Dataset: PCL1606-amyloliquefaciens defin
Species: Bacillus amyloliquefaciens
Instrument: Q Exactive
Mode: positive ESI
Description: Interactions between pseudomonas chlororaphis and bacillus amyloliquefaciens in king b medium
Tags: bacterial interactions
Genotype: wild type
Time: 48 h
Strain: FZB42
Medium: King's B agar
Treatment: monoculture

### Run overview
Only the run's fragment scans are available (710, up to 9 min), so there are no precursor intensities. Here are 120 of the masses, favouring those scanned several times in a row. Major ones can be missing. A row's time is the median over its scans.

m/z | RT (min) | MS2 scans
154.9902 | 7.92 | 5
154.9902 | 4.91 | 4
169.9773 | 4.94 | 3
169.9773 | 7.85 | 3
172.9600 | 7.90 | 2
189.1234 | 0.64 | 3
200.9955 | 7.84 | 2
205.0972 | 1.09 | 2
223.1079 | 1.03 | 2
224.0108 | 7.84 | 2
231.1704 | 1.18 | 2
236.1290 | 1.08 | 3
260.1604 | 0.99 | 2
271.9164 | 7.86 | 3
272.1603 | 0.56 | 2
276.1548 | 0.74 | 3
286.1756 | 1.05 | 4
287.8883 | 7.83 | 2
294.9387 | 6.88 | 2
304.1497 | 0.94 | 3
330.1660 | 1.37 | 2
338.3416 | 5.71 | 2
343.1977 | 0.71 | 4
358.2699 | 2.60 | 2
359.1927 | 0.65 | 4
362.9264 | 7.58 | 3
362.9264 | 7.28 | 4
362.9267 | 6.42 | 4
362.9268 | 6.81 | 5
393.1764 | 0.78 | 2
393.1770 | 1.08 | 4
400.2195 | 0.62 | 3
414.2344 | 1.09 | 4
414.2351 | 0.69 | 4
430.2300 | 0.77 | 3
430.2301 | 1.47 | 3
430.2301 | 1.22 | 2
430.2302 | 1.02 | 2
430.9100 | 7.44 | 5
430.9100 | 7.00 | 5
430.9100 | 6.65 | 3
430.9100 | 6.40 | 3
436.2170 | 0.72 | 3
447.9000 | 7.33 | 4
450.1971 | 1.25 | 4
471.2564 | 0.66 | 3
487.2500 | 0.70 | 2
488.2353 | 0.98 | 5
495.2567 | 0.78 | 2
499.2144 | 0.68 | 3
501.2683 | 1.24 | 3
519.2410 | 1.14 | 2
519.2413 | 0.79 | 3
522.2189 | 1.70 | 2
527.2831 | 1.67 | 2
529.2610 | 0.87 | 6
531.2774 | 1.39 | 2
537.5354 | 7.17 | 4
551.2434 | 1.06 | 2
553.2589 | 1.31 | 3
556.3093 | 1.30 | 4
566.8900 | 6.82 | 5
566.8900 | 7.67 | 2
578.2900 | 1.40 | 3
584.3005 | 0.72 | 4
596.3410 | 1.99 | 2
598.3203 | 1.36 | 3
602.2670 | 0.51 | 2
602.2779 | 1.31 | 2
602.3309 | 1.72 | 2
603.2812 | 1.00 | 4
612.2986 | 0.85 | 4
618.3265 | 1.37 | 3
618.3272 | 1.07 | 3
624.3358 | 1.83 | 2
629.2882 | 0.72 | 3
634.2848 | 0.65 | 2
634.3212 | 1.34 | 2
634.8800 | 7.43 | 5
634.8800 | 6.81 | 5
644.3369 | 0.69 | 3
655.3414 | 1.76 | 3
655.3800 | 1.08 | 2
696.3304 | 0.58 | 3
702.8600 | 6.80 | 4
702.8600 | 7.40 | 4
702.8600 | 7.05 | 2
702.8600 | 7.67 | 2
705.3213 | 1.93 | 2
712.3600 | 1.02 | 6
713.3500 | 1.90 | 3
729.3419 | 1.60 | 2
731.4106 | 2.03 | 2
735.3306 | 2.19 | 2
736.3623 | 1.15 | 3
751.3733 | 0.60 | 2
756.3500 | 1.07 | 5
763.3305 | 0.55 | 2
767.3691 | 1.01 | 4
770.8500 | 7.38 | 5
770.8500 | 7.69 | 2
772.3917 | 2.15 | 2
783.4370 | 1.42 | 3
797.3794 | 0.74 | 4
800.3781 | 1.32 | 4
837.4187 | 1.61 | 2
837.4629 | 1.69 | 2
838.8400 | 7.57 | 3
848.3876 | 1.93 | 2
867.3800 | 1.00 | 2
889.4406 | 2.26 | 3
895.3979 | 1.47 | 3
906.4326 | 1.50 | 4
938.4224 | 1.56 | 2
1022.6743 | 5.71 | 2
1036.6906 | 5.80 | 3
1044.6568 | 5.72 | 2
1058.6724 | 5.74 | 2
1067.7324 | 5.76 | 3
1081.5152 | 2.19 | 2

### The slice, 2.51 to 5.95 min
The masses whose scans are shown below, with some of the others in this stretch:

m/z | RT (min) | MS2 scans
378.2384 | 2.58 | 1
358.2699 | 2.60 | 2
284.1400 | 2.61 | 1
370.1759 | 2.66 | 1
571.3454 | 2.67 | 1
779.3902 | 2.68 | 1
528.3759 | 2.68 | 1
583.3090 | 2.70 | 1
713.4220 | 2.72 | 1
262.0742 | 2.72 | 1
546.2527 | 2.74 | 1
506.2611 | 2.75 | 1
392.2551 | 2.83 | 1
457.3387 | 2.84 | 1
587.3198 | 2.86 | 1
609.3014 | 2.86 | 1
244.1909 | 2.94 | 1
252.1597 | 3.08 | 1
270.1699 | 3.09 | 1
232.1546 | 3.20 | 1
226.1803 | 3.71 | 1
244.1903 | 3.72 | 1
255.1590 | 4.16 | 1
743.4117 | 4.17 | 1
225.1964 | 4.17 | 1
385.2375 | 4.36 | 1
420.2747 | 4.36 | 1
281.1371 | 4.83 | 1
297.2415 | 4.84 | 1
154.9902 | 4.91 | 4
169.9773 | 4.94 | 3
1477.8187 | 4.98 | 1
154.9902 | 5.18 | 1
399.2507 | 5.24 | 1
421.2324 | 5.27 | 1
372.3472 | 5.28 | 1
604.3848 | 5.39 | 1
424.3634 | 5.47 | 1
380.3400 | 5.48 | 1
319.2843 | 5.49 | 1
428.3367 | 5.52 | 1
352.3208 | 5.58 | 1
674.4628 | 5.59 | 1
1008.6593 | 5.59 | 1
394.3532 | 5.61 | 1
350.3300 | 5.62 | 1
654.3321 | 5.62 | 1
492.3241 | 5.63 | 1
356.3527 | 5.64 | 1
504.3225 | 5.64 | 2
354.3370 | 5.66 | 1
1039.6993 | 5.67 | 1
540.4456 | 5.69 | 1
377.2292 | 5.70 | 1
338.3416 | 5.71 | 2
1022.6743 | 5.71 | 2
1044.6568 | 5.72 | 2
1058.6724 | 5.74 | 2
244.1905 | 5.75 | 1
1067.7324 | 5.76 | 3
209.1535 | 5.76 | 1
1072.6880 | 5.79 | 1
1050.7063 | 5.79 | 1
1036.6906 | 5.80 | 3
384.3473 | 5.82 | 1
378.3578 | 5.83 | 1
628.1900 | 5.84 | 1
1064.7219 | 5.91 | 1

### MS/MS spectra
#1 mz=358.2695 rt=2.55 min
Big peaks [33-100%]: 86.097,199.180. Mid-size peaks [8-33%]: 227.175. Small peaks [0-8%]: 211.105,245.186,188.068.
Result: C18H36N3O4+; most likely C18H35N3O4 as [M+H]+. No structure assigned. (p = 0.98).
Ranked candidates for C18H35N3O4 [M+H]+: Leu-leu-leu, CC(C)CC(N)C(=O)NC(CC(C)C)C(=O)NC(CC(C)C)C(=O)O 0.15; Ile-Ile-Ile, CCC(C)C(N)C(=O)NC(C(=O)NC(C(=O)O)C(C)CC)C(C)CC 0.04; not listed 0.81
Peak assignments: 86.097 C5H12N+; 199.180 C11H23N2O+; 227.175 C12H23N2O2+; 245.186 C12H25N2O3+

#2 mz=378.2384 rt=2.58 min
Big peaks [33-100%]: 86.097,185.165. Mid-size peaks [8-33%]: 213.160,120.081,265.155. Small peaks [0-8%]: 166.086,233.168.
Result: Tentatively Ile-Val-Phe, CCC(C)C(N)C(=O)NC(C(=O)NC(Cc1ccccc1)C(=O)O)C(C)C or a related isomer (C20H31N3O4, [M+H]+). (p = 0.52). Class: Polypeptides.
Ranked candidates for C20H31N3O4 [M+H]+: Ile-Val-Phe, CCC(C)C(N)C(=O)NC(C(=O)NC(Cc1ccccc1)C(=O)O)C(C)C 0.13; Leu-Val-Phe, CC(C)CC(N)C(=O)NC(C(=O)NC(Cc1ccccc1)C(=O)O)C(C)C 0.10; Val-Leu-Phe, CC(C)CC(NC(=O)C(N)C(C)C)C(=O)NC(Cc1ccccc1)C(=O)O 0.07; Val-Ile-Phe, CCC(C)C(NC(=O)C(N)C(C)C)C(=O)NC(Cc1ccccc1)C(=O)O 0.06; not listed 0.64
Peak assignments: 86.097 C5H12N+; 120.081 C8H10N+; 166.086 C9H12NO2+; 185.165 C10H21N2O+; 213.160 C11H21N2O2+; 265.155 C14H21N2O3+

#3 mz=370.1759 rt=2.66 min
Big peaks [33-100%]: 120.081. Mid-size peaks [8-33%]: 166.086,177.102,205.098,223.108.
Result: Likely Phe-Gly-Phe, NC(Cc1ccccc1)C(=O)NCC(=O)NC(Cc1ccccc1)C(=O)O or a close isomer (C20H23N3O4, [M+H]+). (p = 0.77).
Peak assignments: 120.081 C8H10N+; 166.086 C9H12NO2+; 177.102 C10H13N2O+; 205.098 C11H13N2O2+; 223.108 C11H15N2O3+

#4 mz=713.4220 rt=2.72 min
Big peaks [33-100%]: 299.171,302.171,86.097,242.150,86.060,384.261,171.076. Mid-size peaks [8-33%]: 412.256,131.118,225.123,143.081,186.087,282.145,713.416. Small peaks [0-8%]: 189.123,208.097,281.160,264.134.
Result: By mass alone: 171.076 C7H11N2O3+, 143.081 C6H11N2O2+, 131.118 C6H15N2O+, 86.097 C5H12N+, 86.060 C4H8NO+. Possible markers: 86.097 (leucine or isoleucine immonium). No formula scored well. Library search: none.

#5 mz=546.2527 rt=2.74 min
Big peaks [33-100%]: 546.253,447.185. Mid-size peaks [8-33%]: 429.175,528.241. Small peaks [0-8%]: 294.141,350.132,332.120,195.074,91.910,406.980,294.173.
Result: C24H37N5NaO8+; most likely C24H37N5O8 as [M+Na]+. No structure assigned. (p = 0.76).
Peak assignments: 195.074 C7H12N2NaO3+; 294.141 C9H20N5O6+; 332.120 C11H18N5O7+; 350.132 C14H21N3NaO6+; 429.175 C19H26N4NaO6+; 447.185 C19H28N4NaO7+ (loss of C5H9NO); 546.253 C24H37N5NaO8+ precursor

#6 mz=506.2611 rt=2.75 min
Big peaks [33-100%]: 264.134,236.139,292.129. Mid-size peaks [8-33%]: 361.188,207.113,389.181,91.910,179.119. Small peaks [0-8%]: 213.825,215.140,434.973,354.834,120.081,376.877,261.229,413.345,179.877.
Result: Ion formula probably C24H36N5O7+. (p = 0.78).
Peak assignments: 120.081 C8H10N+; 207.113 C11H15N2O2+; 236.139 C12H18N3O2+; 261.229 C12H29N4O2+; 264.134 C13H18N3O3+; 292.129 C14H18N3O4+; 361.188 C18H25N4O4+; 389.181 C19H25N4O5+

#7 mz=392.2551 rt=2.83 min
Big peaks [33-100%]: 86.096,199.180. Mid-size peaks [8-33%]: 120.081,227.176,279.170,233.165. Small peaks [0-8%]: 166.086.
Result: C21H34N3O4+; most likely C21H33N3O4 as [M+H]+. No structure assigned. (p = 0.99). Class: Polypeptides.
Ranked candidates for C21H33N3O4 [M+H]+: Leu-Leu-Phe, CC(C)CC(N)C(=O)NC(CC(C)C)C(=O)NC(Cc1ccccc1)C(=O)O 0.14; Ile-Leu-Phe, CCC(C)C(N)C(=O)NC(CC(C)C)C(=O)NC(Cc1ccccc1)C(=O)O 0.05; Ile-Ile-Phe, CCC(C)C(N)C(=O)NC(C(=O)NC(Cc1ccccc1)C(=O)O)C(C)CC 0.04; Leu-Ile-Phe, CCC(C)C(NC(=O)C(N)CC(C)C)C(=O)NC(Cc1ccccc1)C(=O)O 0.03; not listed 0.74
Peak assignments: 86.096 C5H12N+; 120.081 C8H10N+; 166.086 C9H12NO2+; 199.180 C11H23N2O+; 227.176 C12H23N2O2+; 233.165 C14H21N2O+; 279.170 C15H23N2O3+

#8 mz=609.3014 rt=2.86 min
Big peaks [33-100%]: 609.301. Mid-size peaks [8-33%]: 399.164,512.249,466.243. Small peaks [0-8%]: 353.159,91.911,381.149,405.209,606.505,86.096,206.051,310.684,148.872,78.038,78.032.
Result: C29H42N6NaO7+; most likely C29H42N6O7 as [M+Na]+. No structure assigned. (p = 0.82).
Peak assignments: 78.032 C3H5NNa+; 86.096 C5H12N+; 405.209 C15H29N6O7+; 609.301 C29H42N6NaO7+ precursor

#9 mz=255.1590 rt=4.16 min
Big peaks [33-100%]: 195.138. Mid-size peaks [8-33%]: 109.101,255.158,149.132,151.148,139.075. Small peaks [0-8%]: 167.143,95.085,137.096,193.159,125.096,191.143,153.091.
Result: Ion formula C14H23O4+; adduct and structure open. (p = 0.99).
Peak assignments: 95.085 C7H11+; 109.101 C8H13+; 125.096 C8H13O+; 137.096 C9H13O+; 139.075 C8H11O2+; 149.132 C11H17+; 151.148 C11H19+; 167.143 C11H19O+ (loss of C3H4O3); 193.159 C13H21O+ (loss of CH2O3); 195.138 C12H19O2+ (loss of C2H4O2); 255.158 C14H23O4+ precursor

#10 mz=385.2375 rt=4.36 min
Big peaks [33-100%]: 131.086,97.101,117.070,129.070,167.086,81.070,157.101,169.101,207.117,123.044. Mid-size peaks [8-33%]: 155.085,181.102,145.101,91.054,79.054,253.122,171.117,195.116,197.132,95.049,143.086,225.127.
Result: Ion formula C24H33O4+; adduct and structure open. (p = 1.00).
Peak assignments: 79.054 C6H7+; 81.070 C6H9+; 91.054 C7H7+; 95.049 C6H7O+; 97.101 C7H13+; 117.070 C9H9+; 123.044 C7H7O2+; 129.070 C10H9+; 131.086 C10H11+; 143.086 C11H11+; 145.101 C11H13+; 155.085 C12H11+; 157.101 C12H13+; 167.086 C13H11+; 169.101 C13H13+; 171.117 C13H15+; 181.102 C14H13+; 195.116 C15H15+; 197.132 C15H17+; 207.117 C16H15+; 225.127 C16H17O+; 253.122 C17H17O2+

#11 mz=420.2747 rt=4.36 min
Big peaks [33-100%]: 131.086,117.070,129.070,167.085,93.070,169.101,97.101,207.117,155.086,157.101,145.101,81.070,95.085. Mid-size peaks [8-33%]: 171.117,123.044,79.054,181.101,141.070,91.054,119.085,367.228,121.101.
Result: Ion formula C24H38NO5+; adduct and structure open. (p = 1.00).
Peak assignments: 79.054 C6H7+; 81.070 C6H9+; 91.054 C7H7+; 93.070 C7H9+; 95.085 C7H11+; 97.101 C7H13+; 117.070 C9H9+; 119.085 C9H11+; 121.101 C9H13+; 123.044 C7H7O2+; 129.070 C10H9+; 131.086 C10H11+; 141.070 C11H9+; 145.101 C11H13+; 155.086 C12H11+; 157.101 C12H13+; 167.085 C13H11+; 169.101 C13H13+; 171.117 C13H15+; 181.101 C14H13+; 207.117 C16H15+; 367.228 C24H31O3+ (loss of 2 H2O + NH3)

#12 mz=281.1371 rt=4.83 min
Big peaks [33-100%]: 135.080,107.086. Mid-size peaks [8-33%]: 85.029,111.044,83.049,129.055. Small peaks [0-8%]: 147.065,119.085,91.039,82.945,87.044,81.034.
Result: Ion formula C15H21O5+; adduct and structure open. (p = 0.99).
Ranked candidates for C15H22O6 [M+H-H2O]+: Cc1ccc(C2OC(CO)C(O)C(C(O)CO)O2)cc1C 0.09; Cc1ccc(C2OCC(O)C(C(O)C(O)CO)O2)c(C)c1 0.05; not listed 0.86
Peak assignments: 83.049 C5H7O+; 85.029 C4H5O2+; 91.039 C3H7O3+; 107.086 C8H11+; 111.044 C6H7O2+; 119.085 C9H11+; 129.055 C6H9O3+; 135.080 C9H11O+; 147.065 C6H11O4+

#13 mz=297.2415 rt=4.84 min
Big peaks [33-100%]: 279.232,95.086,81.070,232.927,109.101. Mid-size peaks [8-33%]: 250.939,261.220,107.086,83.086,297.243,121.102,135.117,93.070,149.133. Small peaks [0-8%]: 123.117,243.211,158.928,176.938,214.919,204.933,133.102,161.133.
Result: Ion formula C18H33O3+; adduct and structure open. (p = 1.00).
Peak assignments: 81.070 C6H9+; 83.086 C6H11+; 93.070 C7H9+; 95.086 C7H11+; 107.086 C8H11+; 109.101 C8H13+; 121.102 C9H13+; 123.117 C9H15+; 133.102 C10H13+; 135.117 C10H15+; 149.133 C11H17+; 161.133 C12H17+; 243.211 C18H27+ (loss of 3 H2O); 279.232 C18H31O2+ (loss of H2O); 297.243 C18H33O3+ precursor

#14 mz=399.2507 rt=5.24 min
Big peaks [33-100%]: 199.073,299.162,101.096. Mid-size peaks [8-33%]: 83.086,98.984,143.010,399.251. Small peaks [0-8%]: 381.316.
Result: [M+H]+, C18H39O7P, CCCCOCCOP(=O)(OCCOCCCC)OCCOCCCC, Tri(butoxyethyl)phosphate [level 2].
Peak assignments: 83.086 C6H11+; 98.984 H4O4P+; 101.096 C6H13O+; 143.010 C2H8O5P+; 199.073 C6H16O5P+; 299.162 C12H28O6P+; 399.251 C18H40O7P+ precursor

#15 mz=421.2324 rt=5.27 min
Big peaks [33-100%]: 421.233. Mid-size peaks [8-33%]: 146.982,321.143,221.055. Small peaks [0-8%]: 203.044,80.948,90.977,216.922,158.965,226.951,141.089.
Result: Comes out with scan 14, and the two masses fit one molecule, C18H39O7P, as [M+H]+ there and [M+Na]+ here. That would make the ion C18H39NaO7P+.
Ranked candidates for C18H39O7P [M+Na]+: Tri(butoxyethyl)phosphate, CCCCOCCOP(=O)(OCCOCCCC)OCCOCCCC 0.17; not listed 0.83
Peak assignments: 146.982 C2H5NaO4P+; 203.044 C6H13NaO4P+; 221.055 C6H15NaO5P+; 321.143 C12H27NaO6P+; 421.233 C18H39NaO7P+ precursor

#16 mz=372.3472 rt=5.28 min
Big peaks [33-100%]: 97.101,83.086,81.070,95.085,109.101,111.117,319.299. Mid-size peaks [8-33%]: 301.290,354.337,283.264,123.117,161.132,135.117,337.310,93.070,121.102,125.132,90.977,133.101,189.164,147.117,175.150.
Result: Ion formula C22H46NO3+; adduct and structure open. (p = 1.00).
Peak assignments: 81.070 C6H9+; 83.086 C6H11+; 93.070 C7H9+; 95.085 C7H11+; 97.101 C7H13+; 109.101 C8H13+; 111.117 C8H15+; 121.102 C9H13+; 123.117 C9H15+; 125.132 C9H17+; 133.101 C10H13+; 135.117 C10H15+; 147.117 C11H15+; 161.132 C12H17+; 189.164 C14H21+; 283.264 C18H35O2+ (loss of C4H11NO); 301.290 C22H37+; 319.299 C22H39O+ (loss of 2 H2O + NH3); 337.310 C22H41O2+ (loss of H2O + NH3); 354.337 C22H44NO2+ (loss of H2O)

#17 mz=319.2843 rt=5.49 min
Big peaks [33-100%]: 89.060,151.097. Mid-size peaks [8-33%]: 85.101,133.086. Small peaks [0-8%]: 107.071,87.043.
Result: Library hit: Triethylene Glycol Monododecyl Ether; C18H38O4; [M+H]+; CCCCCCCCCCCCOCCOCCOCCO. Chain isomers are possible.
Peak assignments: 85.101 C6H13+; 107.071 C4H11O3+; 151.097 C6H15O4+

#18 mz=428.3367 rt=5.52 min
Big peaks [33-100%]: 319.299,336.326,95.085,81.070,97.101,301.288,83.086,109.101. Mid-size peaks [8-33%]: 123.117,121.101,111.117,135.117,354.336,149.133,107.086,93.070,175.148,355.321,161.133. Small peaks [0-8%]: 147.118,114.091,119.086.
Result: Ion formula C24H46NO5+; adduct and structure open. (p = 0.96).
Peak assignments: 81.070 C6H9+; 83.086 C6H11+; 93.070 C7H9+; 95.085 C7H11+; 97.101 C7H13+; 107.086 C8H11+; 109.101 C8H13+; 111.117 C8H15+; 114.091 C6H12NO+; 119.086 C9H11+; 121.101 C9H13+; 123.117 C9H15+; 135.117 C10H15+; 147.118 C11H15+; 149.133 C11H17+; 161.133 C12H17+; 175.148 C13H19+; 301.288 C22H37+; 319.299 C22H39O+; 336.326 C22H42NO+ (loss of C2H4O4); 354.336 C22H44NO2+ (loss of C2H2O3); 355.321 C22H43O3+ (loss of C2H3NO2)

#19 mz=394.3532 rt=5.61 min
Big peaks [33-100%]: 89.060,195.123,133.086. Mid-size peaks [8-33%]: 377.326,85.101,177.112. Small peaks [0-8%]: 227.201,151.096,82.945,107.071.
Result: C21H48NO5+; most likely C21H44O5 as [M+NH4]+. No structure assigned. (p = 0.95).
Ranked candidates for C21H44O5 [M+NH4]+: 2-[2-[2-(2-tridecoxyethoxy)ethoxy]ethoxy]ethanol, CCCCCCCCCCCCCOCCOCCOCCOCCO 0.13; 2-[2-[2-(2-tridecan-7-yloxyethoxy)ethoxy]ethoxy]ethanol, CCCCCCC(CCCCCC)OCCOCCOCCOCCO 0.06; CCCCCCCCCCCC(C)OCCOCCOCCOCCO (in silico) 0.04; not listed 0.77
Peak assignments: 85.101 C6H13+; 151.096 C6H15O4+; 195.123 C8H19O5+; 377.326 C21H45O5+ (loss of NH3)

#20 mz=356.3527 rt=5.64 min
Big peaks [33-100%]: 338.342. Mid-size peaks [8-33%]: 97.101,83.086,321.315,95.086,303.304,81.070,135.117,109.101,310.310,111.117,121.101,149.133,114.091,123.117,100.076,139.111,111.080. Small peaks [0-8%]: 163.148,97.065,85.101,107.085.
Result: Ion formula C22H46NO2+; adduct and structure open. (p = 1.00). Class: Fatty Acyls.
Peak assignments: 81.070 C6H9+; 83.086 C6H11+; 85.101 C6H13+; 95.086 C7H11+; 97.065 C6H9O+; 97.101 C7H13+; 100.076 C5H10NO+; 107.085 C8H11+; 109.101 C8H13+; 111.080 C7H11O+; 111.117 C8H15+; 114.091 C6H12NO+; 121.101 C9H13+; 123.117 C9H15+; 135.117 C10H15+; 139.111 C9H15O+; 149.133 C11H17+; 163.148 C12H19+; 303.304 C22H39+ (loss of 2 H2O + NH3); 310.310 C20H40NO+ (loss of C2H6O); 321.315 C22H41O+ (loss of H2O + NH3); 338.342 C22H44NO+ (loss of H2O)

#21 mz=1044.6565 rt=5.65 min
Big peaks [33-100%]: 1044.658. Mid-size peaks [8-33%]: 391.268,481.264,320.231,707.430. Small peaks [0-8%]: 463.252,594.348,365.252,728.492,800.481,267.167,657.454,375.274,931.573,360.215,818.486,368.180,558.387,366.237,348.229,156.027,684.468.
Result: Putatively Surfactin B (C52H91N7O13, [M+Na]+): CC(C)CCCCCCCCC1CC(=O)NC(CCC(=O)O)C(=O)NC(CC(C)C)C(=O)NC(CC(C)C)C(=O)NC(C(C)C)C(=O)NC(CC(=O)O)C(=O)NC(CC(C)C)C(=O)NC(CC(C)C)C(=O)O1 Chain isomers are possible.
Peak assignments: 320.231 C16H31N3NaO2+; 1044.658 C52H91N7NaO13+ precursor

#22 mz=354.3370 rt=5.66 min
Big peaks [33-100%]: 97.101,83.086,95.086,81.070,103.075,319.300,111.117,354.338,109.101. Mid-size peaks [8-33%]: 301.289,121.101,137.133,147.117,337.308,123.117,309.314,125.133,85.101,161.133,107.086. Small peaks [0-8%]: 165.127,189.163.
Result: Ion formula C22H44NO2+; adduct and structure open. (p = 0.96).
Peak assignments: 81.070 C6H9+; 83.086 C6H11+; 85.101 C6H13+; 95.086 C7H11+; 97.101 C7H13+; 103.075 C5H11O2+; 107.086 C8H11+; 109.101 C8H13+; 111.117 C8H15+; 121.101 C9H13+; 123.117 C9H15+; 125.133 C9H17+; 137.133 C10H17+; 147.117 C11H15+; 161.133 C12H17+; 165.127 C11H17O+; 189.163 C14H21+; 301.289 C22H37+ (loss of 2 H2O + NH3); 319.300 C22H39O+ (loss of H2O + NH3); 354.338 C22H44NO2+ precursor

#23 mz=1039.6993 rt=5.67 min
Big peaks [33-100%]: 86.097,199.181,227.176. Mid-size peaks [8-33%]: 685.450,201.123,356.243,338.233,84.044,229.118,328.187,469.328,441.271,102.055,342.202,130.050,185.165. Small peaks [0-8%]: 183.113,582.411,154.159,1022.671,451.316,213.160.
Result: Comes out with scan 21, and the two masses fit one molecule, C52H91N7O13, as [M+Na]+ there and [M+NH4]+ here. Surfactin B, CC(C)CCCCCCCCC1CC(=O)NC(CCC(=O)O)C(=O)NC(CC(C)C)C(=O)NC(CC(C)C)C(=O)NC(C(C)C)C(=O)NC(CC(=O)O)C(=O)NC(CC(C)C)C(=O)NC(CC(C)C)C(=O)O1 or a close isomer (C52H91N7O13, [M+NH4]+). (p = 0.98). Class: Peptidomimetics.
Ranked candidates for C52H91N7O13 [M+NH4]+: Surfactin B, CC(C)CCCCCCCCC1CC(=O)NC(CCC(=O)O)C(=O)NC(CC(C)C)C(=O)NC(CC(C)C)C(=O)NC(C(C)C)C(=O)NC(CC(=O)O)C(=O)NC(CC(C)C)C(=O)NC(CC(C)C)C(=O)O1 0.17; Surfactin, CCCCCCCCCCCC1CC(=O)NC(CCC(=O)O)C(=O)NC(CC(C)C)C(=O)NC(CC(C)C)C(=O)NC(C(C)C)C(=O)NC(CC(=O)O)C(=O)NC(CC(C)C)C(=O)NC(CC(C)C)C(=O)O1 0.09; CCC(C)C1NC(=O)C(CC(C)C)NC(=O)C(CC(=O)O)NC(=O)C(C(C)C)NC(=O)C(CC(C)C)NC(=O)C(CC(C)C)NC(=O)C(CCC(=O)O)NC(=O)CC(CCCCCCCCC(C)C)OC1=O 0.06; CCC(C)CCCCCCCC1CC(=O)NC(CCC(=O)O)C(=O)NC(CC(C)C)C(=O)NC(CC(C)C)C(=O)NC(C(C)C)C(=O)NC(CC(=O)O)C(=O)NC(CC(C)C)C(=O)NC(CC(C)C)C(=O)O1 0.04; not listed 0.64
Peak assignments: 84.044 C4H6NO+; 86.097 C5H12N+; 102.055 C4H8NO2+; 130.050 C5H8NO3+; 154.159 C10H20N+; 183.113 C9H15N2O2+; 185.165 C10H21N2O+; 199.181 C11H23N2O+; 201.123 C9H17N2O3+; 213.160 C11H21N2O2+; 227.176 C12H23N2O2+; 229.118 C10H17N2O4+; 328.187 C15H26N3O5+; 342.202 C16H28N3O5+; 356.243 C19H34NO5+

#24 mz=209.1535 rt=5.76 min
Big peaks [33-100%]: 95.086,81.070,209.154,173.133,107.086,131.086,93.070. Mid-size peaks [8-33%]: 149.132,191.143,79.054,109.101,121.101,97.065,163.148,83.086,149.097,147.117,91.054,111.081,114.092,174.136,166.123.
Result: Ion formula C13H21O2+; adduct and structure open. (p = 1.00).
Peak assignments: 79.054 C6H7+; 81.070 C6H9+; 83.086 C6H11+; 91.054 C7H7+; 93.070 C7H9+; 95.086 C7H11+; 97.065 C6H9O+; 107.086 C8H11+; 109.101 C8H13+; 111.081 C7H11O+ (loss of C6H10O); 121.101 C9H13+ (loss of C4H8O2); 131.086 C10H11+; 147.117 C11H15+ (loss of C2H6O2); 149.097 C10H13O+ (loss of C3H8O); 149.132 C11H17+ (loss of C2H4O2); 163.148 C12H19+ (loss of CH2O2); 173.133 C13H17+ (loss of 2 H2O); 191.143 C13H19O+ (loss of H2O); 209.154 C13H21O2+ precursor

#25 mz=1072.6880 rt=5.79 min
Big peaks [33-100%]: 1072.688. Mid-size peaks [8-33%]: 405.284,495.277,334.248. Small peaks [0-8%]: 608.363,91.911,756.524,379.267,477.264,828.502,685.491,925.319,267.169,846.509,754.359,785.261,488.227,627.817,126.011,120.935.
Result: Tentatively CC(C)CCCCCCCCCCC1CC(O)=NC(CCC(=O)O)C(O)=NC(CC(C)C)C(O)=NC(CC(C)C)C(O)=NC(CC(C)C)C(O)=NC(CC(=O)O)C(O)=NC(CC(C)C)C(O)=NC(C(C)C)C(=O)O1 or a related isomer (C54H95N7O13, [M+Na]+). (p = 0.50). Class: Peptidomimetics.
Peak assignments: 267.169 C12H24N2NaO3+; 1072.688 C54H95N7NaO13+ precursor

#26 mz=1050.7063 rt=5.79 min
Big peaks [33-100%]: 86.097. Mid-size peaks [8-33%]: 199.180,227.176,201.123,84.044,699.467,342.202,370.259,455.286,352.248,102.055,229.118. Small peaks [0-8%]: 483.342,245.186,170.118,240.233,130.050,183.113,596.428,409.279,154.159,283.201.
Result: Appears at about the same time as scan 25, and the two masses fit one molecule, C54H95N7O13, as [M+Na]+ there and [M+H]+ here. That would make the ion C54H96N7O13+.
Ranked candidates for C54H95N7O13 [M+H]+: CC(C)CCCCCCCCCC1CC(=O)NC(CCC(=O)O)C(=O)NC(CC(C)C)C(=O)NC(CC(C)C)C(=O)NC(CC(C)C)C(=O)NC(CC(=O)O)C(=O)NC(CC(C)C)C(=O)NC(CC(C)C)C(=O)O1 (in silico) 0.19; [Ile4,7]Surfactin, CCCCCCCCCCCCC1CC(=O)NC(CCC(=O)O)C(=O)NC(CC(C)C)C(=O)NC(CC(C)C)C(=O)NC(C(C)CC)C(=O)NC(CC(=O)O)C(=O)NC(CC(C)C)C(=O)NC(C(C)CC)C(=O)O1 0.03; not listed 0.78
Peak assignments: 84.044 C4H6NO+; 86.097 C5H12N+; 102.055 C4H8NO2+; 130.050 C5H8NO3+; 154.159 C10H20N+; 170.118 C9H16NO2+; 183.113 C9H15N2O2+; 199.180 C11H23N2O+; 201.123 C9H17N2O3+; 227.176 C12H23N2O2+; 229.118 C10H17N2O4+; 240.233 C15H30NO+; 245.186 C12H25N2O3+; 342.202 C16H28N3O5+; 352.248 C20H34NO4+; 409.279 C20H41O8+

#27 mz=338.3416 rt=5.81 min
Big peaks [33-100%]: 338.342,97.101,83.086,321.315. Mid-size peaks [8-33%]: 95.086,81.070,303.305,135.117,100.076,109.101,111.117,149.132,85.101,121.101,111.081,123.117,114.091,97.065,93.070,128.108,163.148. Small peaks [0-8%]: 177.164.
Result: Ion formula C22H44NO+; adduct and structure open. (p = 1.00). Class: Fatty Acyls.
Peak assignments: 81.070 C6H9+; 83.086 C6H11+; 85.101 C6H13+; 93.070 C7H9+; 95.086 C7H11+; 97.065 C6H9O+; 97.101 C7H13+; 100.076 C5H10NO+; 109.101 C8H13+; 111.081 C7H11O+; 111.117 C8H15+; 114.091 C6H12NO+; 121.101 C9H13+; 123.117 C9H15+; 128.108 C7H14NO+; 135.117 C10H15+; 149.132 C11H17+; 163.148 C12H19+; 177.164 C13H21+; 303.305 C22H39+ (loss of H2O + NH3); 321.315 C22H41O+ (loss of NH3); 338.342 C22H44NO+ precursor

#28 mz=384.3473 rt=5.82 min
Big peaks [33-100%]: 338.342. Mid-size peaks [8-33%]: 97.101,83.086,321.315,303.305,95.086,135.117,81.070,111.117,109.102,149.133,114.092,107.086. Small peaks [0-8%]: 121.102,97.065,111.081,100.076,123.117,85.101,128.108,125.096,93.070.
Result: C23H46NO3+; most likely C23H45NO3 as [M+H]+. No structure assigned. (p = 0.97).
Ranked candidates for C23H45NO3 [M+H]+: 23-amino-23-oxotricosanoic acid, NC(=O)CCCCCCCCCCCCCCCCCCCCCC(=O)O 0.14; not listed 0.86
Peak assignments: 81.070 C6H9+; 83.086 C6H11+; 85.101 C6H13+; 95.086 C7H11+; 97.065 C6H9O+; 97.101 C7H13+; 100.076 C5H10NO+; 107.086 C8H11+; 109.102 C8H13+; 111.081 C7H11O+; 111.117 C8H15+; 114.092 C6H12NO+; 121.102 C9H13+; 123.117 C9H15+; 128.108 C7H14NO+; 135.117 C10H15+; 149.133 C11H17+; 303.305 C22H39+; 321.315 C22H41O+ (loss of CH5NO2); 338.342 C22H44NO+ (loss of CH2O2)

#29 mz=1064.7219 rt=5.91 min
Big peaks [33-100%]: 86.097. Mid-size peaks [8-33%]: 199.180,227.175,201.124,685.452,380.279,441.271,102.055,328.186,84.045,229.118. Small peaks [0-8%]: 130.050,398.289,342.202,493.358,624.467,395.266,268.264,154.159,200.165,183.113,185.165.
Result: Level 3: related to the [M+H]+ ion of Surfactin B, CC(C)CCCCCCCCC1CC(=O)NC(CCC(=O)O)C(=O)NC(CC(C)C)C(=O)NC(CC(C)C)C(=O)NC(C(C)C)C(=O)NC(CC(=O)O)C(=O)NC(CC(C)C)C(=O)NC(CC(C)C)C(=O)O1, with +C3H6 (+42.0470 Da). So [M+H]+ of C55H97N7O13. Most simply C3H6 more (longer chain), position undetermined. The scaffold is a hypothesis.
Peak assignments: 84.045 C4H6NO+; 86.097 C5H12N+; 102.055 C4H8NO2+; 130.050 C5H8NO3+; 154.159 C10H20N+; 183.113 C9H15N2O2+; 185.165 C10H21N2O+; 199.180 C11H23N2O+; 200.165 C11H22NO2+; 201.124 C9H17N2O3+; 227.175 C12H23N2O2+; 229.118 C10H17N2O4+; 268.264 C17H34NO+; 328.186 C15H26N3O5+; 342.202 C16H28N3O5+; 380.279 C22H38NO4+; 395.266 C20H35N4O4+; 493.358 C35H45N2+

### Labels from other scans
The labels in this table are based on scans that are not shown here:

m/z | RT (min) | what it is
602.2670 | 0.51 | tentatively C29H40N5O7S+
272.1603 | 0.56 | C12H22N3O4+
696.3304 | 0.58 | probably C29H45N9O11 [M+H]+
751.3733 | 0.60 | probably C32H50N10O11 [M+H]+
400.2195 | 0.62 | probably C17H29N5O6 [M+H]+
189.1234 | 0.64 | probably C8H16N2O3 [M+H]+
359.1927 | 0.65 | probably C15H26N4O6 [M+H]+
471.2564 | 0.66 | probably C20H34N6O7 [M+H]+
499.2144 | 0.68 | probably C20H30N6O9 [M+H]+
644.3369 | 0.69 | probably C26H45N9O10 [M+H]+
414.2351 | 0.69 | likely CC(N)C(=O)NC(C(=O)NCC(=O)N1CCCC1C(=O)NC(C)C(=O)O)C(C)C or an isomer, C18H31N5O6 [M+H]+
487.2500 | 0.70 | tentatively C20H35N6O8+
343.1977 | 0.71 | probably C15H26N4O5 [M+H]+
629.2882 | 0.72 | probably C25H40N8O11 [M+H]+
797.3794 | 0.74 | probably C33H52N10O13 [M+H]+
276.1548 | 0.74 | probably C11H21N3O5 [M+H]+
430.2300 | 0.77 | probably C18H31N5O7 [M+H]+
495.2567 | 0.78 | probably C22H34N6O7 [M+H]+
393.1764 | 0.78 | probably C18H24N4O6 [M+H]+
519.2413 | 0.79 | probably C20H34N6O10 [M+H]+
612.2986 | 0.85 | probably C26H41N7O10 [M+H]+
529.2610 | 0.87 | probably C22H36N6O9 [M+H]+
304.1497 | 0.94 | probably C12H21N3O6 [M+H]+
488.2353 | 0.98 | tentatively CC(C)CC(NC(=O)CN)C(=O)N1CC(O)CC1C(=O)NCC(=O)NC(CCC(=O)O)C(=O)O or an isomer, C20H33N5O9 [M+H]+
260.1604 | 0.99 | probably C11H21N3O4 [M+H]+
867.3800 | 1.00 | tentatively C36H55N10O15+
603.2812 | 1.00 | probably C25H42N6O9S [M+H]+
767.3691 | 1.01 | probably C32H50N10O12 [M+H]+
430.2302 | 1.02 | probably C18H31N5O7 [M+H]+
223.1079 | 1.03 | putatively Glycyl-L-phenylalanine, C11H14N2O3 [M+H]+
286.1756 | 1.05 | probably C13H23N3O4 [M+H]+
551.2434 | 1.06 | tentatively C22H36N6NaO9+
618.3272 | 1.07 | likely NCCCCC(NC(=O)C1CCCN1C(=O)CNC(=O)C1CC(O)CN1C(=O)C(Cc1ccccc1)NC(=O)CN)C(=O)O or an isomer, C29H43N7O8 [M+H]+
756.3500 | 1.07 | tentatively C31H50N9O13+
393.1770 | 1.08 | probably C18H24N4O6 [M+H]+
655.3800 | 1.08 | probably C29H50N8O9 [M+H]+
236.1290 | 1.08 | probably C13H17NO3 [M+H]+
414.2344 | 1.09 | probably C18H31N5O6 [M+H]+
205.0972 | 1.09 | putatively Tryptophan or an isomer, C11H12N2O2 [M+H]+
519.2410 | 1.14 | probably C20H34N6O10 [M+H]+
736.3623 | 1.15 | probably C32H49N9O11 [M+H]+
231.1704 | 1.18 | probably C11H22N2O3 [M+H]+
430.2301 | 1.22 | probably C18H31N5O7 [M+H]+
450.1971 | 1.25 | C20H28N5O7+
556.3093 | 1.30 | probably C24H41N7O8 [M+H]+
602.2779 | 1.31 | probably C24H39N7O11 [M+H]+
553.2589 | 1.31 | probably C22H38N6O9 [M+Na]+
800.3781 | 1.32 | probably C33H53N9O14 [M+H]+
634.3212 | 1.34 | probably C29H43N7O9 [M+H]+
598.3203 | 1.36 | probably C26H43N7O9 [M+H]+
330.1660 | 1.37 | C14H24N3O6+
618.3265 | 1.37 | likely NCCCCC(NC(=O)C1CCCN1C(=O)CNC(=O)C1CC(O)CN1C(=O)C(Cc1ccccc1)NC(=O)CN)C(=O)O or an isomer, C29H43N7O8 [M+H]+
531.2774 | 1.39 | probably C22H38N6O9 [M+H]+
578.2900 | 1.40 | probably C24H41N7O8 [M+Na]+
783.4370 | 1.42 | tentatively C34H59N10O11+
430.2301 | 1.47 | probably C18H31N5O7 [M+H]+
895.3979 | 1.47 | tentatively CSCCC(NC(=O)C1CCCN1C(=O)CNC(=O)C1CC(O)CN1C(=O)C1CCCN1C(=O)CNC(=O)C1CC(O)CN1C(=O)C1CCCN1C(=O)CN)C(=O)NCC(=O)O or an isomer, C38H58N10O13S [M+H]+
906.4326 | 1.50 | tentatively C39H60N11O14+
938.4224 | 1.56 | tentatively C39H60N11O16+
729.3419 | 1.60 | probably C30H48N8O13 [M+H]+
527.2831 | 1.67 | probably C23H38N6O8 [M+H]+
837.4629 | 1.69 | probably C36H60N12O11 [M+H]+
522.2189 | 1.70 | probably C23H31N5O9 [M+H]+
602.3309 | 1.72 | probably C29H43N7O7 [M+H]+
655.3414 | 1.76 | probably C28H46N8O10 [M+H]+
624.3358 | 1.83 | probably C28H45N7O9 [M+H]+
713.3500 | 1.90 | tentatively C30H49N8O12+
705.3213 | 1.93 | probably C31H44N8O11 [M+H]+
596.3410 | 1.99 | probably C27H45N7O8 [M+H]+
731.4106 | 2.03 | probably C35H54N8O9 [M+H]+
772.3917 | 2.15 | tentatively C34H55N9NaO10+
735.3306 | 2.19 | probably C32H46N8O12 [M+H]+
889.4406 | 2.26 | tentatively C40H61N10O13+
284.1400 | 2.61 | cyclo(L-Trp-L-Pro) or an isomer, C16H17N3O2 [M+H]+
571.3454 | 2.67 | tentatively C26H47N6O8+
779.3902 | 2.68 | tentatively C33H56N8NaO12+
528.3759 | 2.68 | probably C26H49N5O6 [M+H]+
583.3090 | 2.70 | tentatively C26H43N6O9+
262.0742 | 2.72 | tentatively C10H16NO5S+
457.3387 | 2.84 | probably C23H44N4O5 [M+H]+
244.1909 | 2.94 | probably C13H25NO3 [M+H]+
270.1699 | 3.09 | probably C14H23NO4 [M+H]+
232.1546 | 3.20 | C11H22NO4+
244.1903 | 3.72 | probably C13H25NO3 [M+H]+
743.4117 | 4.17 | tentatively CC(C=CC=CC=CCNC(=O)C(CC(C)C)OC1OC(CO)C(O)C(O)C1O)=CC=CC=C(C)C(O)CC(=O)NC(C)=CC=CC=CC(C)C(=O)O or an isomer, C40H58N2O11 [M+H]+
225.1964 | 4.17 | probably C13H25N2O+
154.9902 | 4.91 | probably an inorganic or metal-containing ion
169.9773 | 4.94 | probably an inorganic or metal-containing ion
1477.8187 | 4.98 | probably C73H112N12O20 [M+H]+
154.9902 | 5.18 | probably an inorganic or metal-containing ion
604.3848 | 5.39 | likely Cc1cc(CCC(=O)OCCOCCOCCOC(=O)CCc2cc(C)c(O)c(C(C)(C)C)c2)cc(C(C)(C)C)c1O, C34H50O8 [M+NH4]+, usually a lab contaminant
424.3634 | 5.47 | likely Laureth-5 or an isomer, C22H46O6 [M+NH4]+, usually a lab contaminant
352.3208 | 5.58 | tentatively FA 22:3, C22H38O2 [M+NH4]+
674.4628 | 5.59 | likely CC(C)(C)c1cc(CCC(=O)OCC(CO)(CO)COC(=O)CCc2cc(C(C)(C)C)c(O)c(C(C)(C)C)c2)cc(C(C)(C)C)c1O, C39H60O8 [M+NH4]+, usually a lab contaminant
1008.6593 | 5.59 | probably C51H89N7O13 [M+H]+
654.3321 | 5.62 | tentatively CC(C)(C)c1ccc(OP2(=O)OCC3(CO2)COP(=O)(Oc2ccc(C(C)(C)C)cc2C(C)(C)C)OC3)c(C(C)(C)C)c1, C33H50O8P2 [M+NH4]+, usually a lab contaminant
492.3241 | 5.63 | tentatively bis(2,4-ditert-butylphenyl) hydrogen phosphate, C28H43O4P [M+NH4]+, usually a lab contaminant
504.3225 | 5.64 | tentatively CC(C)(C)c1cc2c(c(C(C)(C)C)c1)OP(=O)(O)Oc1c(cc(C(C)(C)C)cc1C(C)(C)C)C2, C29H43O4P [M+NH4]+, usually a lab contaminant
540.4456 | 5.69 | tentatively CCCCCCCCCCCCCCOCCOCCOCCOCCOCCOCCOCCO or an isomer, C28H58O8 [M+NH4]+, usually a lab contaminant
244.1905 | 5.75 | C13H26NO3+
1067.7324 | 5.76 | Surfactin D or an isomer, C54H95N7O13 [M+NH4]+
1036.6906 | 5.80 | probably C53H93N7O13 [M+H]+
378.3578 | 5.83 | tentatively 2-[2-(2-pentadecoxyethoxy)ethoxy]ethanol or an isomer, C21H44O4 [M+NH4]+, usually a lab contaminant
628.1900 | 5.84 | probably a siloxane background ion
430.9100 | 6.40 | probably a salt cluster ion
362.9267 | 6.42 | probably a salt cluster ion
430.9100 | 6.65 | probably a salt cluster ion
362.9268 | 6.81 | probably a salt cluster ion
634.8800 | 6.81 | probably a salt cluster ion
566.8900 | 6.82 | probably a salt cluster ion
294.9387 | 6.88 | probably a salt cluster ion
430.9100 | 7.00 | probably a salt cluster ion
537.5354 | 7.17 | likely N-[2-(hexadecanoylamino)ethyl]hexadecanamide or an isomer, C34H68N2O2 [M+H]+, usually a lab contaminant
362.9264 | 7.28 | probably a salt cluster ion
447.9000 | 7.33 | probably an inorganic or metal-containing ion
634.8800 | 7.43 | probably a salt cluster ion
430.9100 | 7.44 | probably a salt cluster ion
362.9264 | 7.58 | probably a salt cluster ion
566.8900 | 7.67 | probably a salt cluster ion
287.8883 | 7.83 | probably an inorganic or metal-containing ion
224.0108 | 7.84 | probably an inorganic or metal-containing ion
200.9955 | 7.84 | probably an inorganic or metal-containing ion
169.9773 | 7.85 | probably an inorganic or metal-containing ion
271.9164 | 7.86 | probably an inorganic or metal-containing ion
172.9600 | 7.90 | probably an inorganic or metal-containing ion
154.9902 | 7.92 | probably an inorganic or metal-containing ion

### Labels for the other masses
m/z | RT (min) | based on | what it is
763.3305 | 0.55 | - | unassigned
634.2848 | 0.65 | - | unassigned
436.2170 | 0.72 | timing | probably [M+Na]+ of the molecule that gives 414.2351 (C18H31N5O6)
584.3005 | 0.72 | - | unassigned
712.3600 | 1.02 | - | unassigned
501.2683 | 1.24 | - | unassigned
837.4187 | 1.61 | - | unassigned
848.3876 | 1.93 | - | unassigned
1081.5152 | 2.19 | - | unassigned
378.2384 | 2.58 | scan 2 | tentatively Ile-Val-Phe or an isomer, C20H31N3O4 [M+H]+
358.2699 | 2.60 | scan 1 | probably C18H35N3O4 [M+H]+
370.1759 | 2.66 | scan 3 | likely Phe-Gly-Phe or an isomer, C20H23N3O4 [M+H]+
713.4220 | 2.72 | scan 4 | unassigned
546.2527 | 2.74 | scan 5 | probably C24H37N5O8 [M+Na]+
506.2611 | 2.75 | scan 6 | tentatively C24H36N5O7+
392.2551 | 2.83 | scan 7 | probably C21H33N3O4 [M+H]+
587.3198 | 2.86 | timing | probably [M+H]+ of the molecule that gives 609.3014 (C29H42N6O7)
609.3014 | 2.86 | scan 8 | probably C29H42N6O7 [M+Na]+
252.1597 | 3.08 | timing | probably [M+H-H2O]+ of the molecule that gives 270.1699 (C14H23NO4)
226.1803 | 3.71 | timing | probably [M+H-H2O]+ of the molecule that gives 244.1903 (C13H25NO3)
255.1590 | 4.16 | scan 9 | C14H23O4+
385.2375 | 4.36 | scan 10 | C24H33O4+
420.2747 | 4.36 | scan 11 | C24H38NO5+
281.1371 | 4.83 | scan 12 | C15H21O5+
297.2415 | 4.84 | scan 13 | C18H33O3+
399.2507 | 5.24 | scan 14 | putatively Tri(butoxyethyl)phosphate, C18H39O7P [M+H]+, usually a lab contaminant
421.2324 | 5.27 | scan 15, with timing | probably [M+Na]+ of the molecule that gives 399.2507 (putatively Tri(butoxyethyl)phosphate), usually a lab contaminant
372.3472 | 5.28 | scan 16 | C22H46NO3+
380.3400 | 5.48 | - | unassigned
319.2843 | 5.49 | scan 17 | putatively Triethylene Glycol Monododecyl Ether or an isomer, C18H38O4 [M+H]+, usually a lab contaminant
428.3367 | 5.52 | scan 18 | C24H46NO5+
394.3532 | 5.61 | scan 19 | probably C21H44O5 [M+NH4]+
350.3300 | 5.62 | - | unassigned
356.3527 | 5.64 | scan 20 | C22H46NO2+
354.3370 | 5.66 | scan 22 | C22H44NO2+
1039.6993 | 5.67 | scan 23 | Surfactin B or an isomer, C52H91N7O13 [M+NH4]+
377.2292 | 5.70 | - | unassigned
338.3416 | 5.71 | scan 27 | C22H44NO+
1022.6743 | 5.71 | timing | probably [M+H]+ of the molecule that gives 1039.6993 (Surfactin B or an isomer)
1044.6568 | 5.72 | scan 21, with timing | probably [M+Na]+ of the molecule that gives 1039.6993 (Surfactin B or an isomer)
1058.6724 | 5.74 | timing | probably [M+Na]+ of the molecule that gives 1036.6906 (C53H93N7O13)
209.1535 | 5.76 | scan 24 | C13H21O2+
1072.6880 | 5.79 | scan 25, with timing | tentatively CC(C)CCCCCCCCCCC1CC(O)=NC(CCC(=O)O)C(O)=NC(CC(C)C)C(O)=NC(CC(C)C)C(O)=NC(CC(C)C)C(O)=NC(CC(=O)O)C(O)=NC(CC(C)C)C(O)=NC(C(C)C)C(=O)O1 or an isomer, C54H95N7O13 [M+Na]+, though it may just be [M+Na]+ of the molecule that gives 1067.7324 (Surfactin D or an isomer)
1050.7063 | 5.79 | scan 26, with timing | probably [M+H]+ of the molecule that gives 1067.7324 (Surfactin D or an isomer)
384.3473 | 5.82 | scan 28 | probably C23H45NO3 [M+H]+
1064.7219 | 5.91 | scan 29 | probably C55H97N7O13 [M+H]+
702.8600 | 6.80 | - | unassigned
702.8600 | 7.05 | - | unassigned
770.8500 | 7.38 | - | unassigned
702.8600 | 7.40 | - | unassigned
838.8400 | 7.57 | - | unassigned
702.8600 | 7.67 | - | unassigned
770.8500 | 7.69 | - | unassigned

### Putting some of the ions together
- At 0.69 min, 2 masses probably come from one molecule, likely CC(N)C(=O)NC(C(=O)NCC(=O)N1CCCC1C(=O)NC(C)C(=O)O)C(C)C or an isomer (C18H31N5O6): 414.2351 [M+H]+ and 436.2170 [M+Na]+.
- At 2.86 min, 2 masses probably come from one molecule, C29H42N6O7: 609.3014 [M+Na]+ and 587.3198 [M+H]+.
- At 3.09 min, 2 masses probably come from one molecule, C14H23NO4: 270.1699 [M+H]+ and 252.1597 [M+H-H2O]+.
- At 3.72 min, 2 masses probably come from one molecule, C13H25NO3: 244.1903 [M+H]+ and 226.1803 [M+H-H2O]+.
- At 5.24 min, 2 masses probably come from one molecule, putatively Tri(butoxyethyl)phosphate (C18H39O7P), usually a lab contaminant: 399.2507 [M+H]+ and 421.2324 [M+Na]+.
- At 5.67 min, 3 masses probably come from one molecule, Surfactin B or an isomer (C52H91N7O13): 1039.6993 [M+NH4]+, 1022.6743 [M+H]+ and 1044.6568 [M+Na]+.
- At 5.76 min, 2 masses probably come from one molecule, Surfactin D or an isomer (C54H95N7O13): 1067.7324 [M+NH4]+ and 1050.7063 [M+H]+.
- At 5.80 min, 2 masses probably come from one molecule, C53H93N7O13: 1036.6906 [M+H]+ and 1058.6724 [M+Na]+.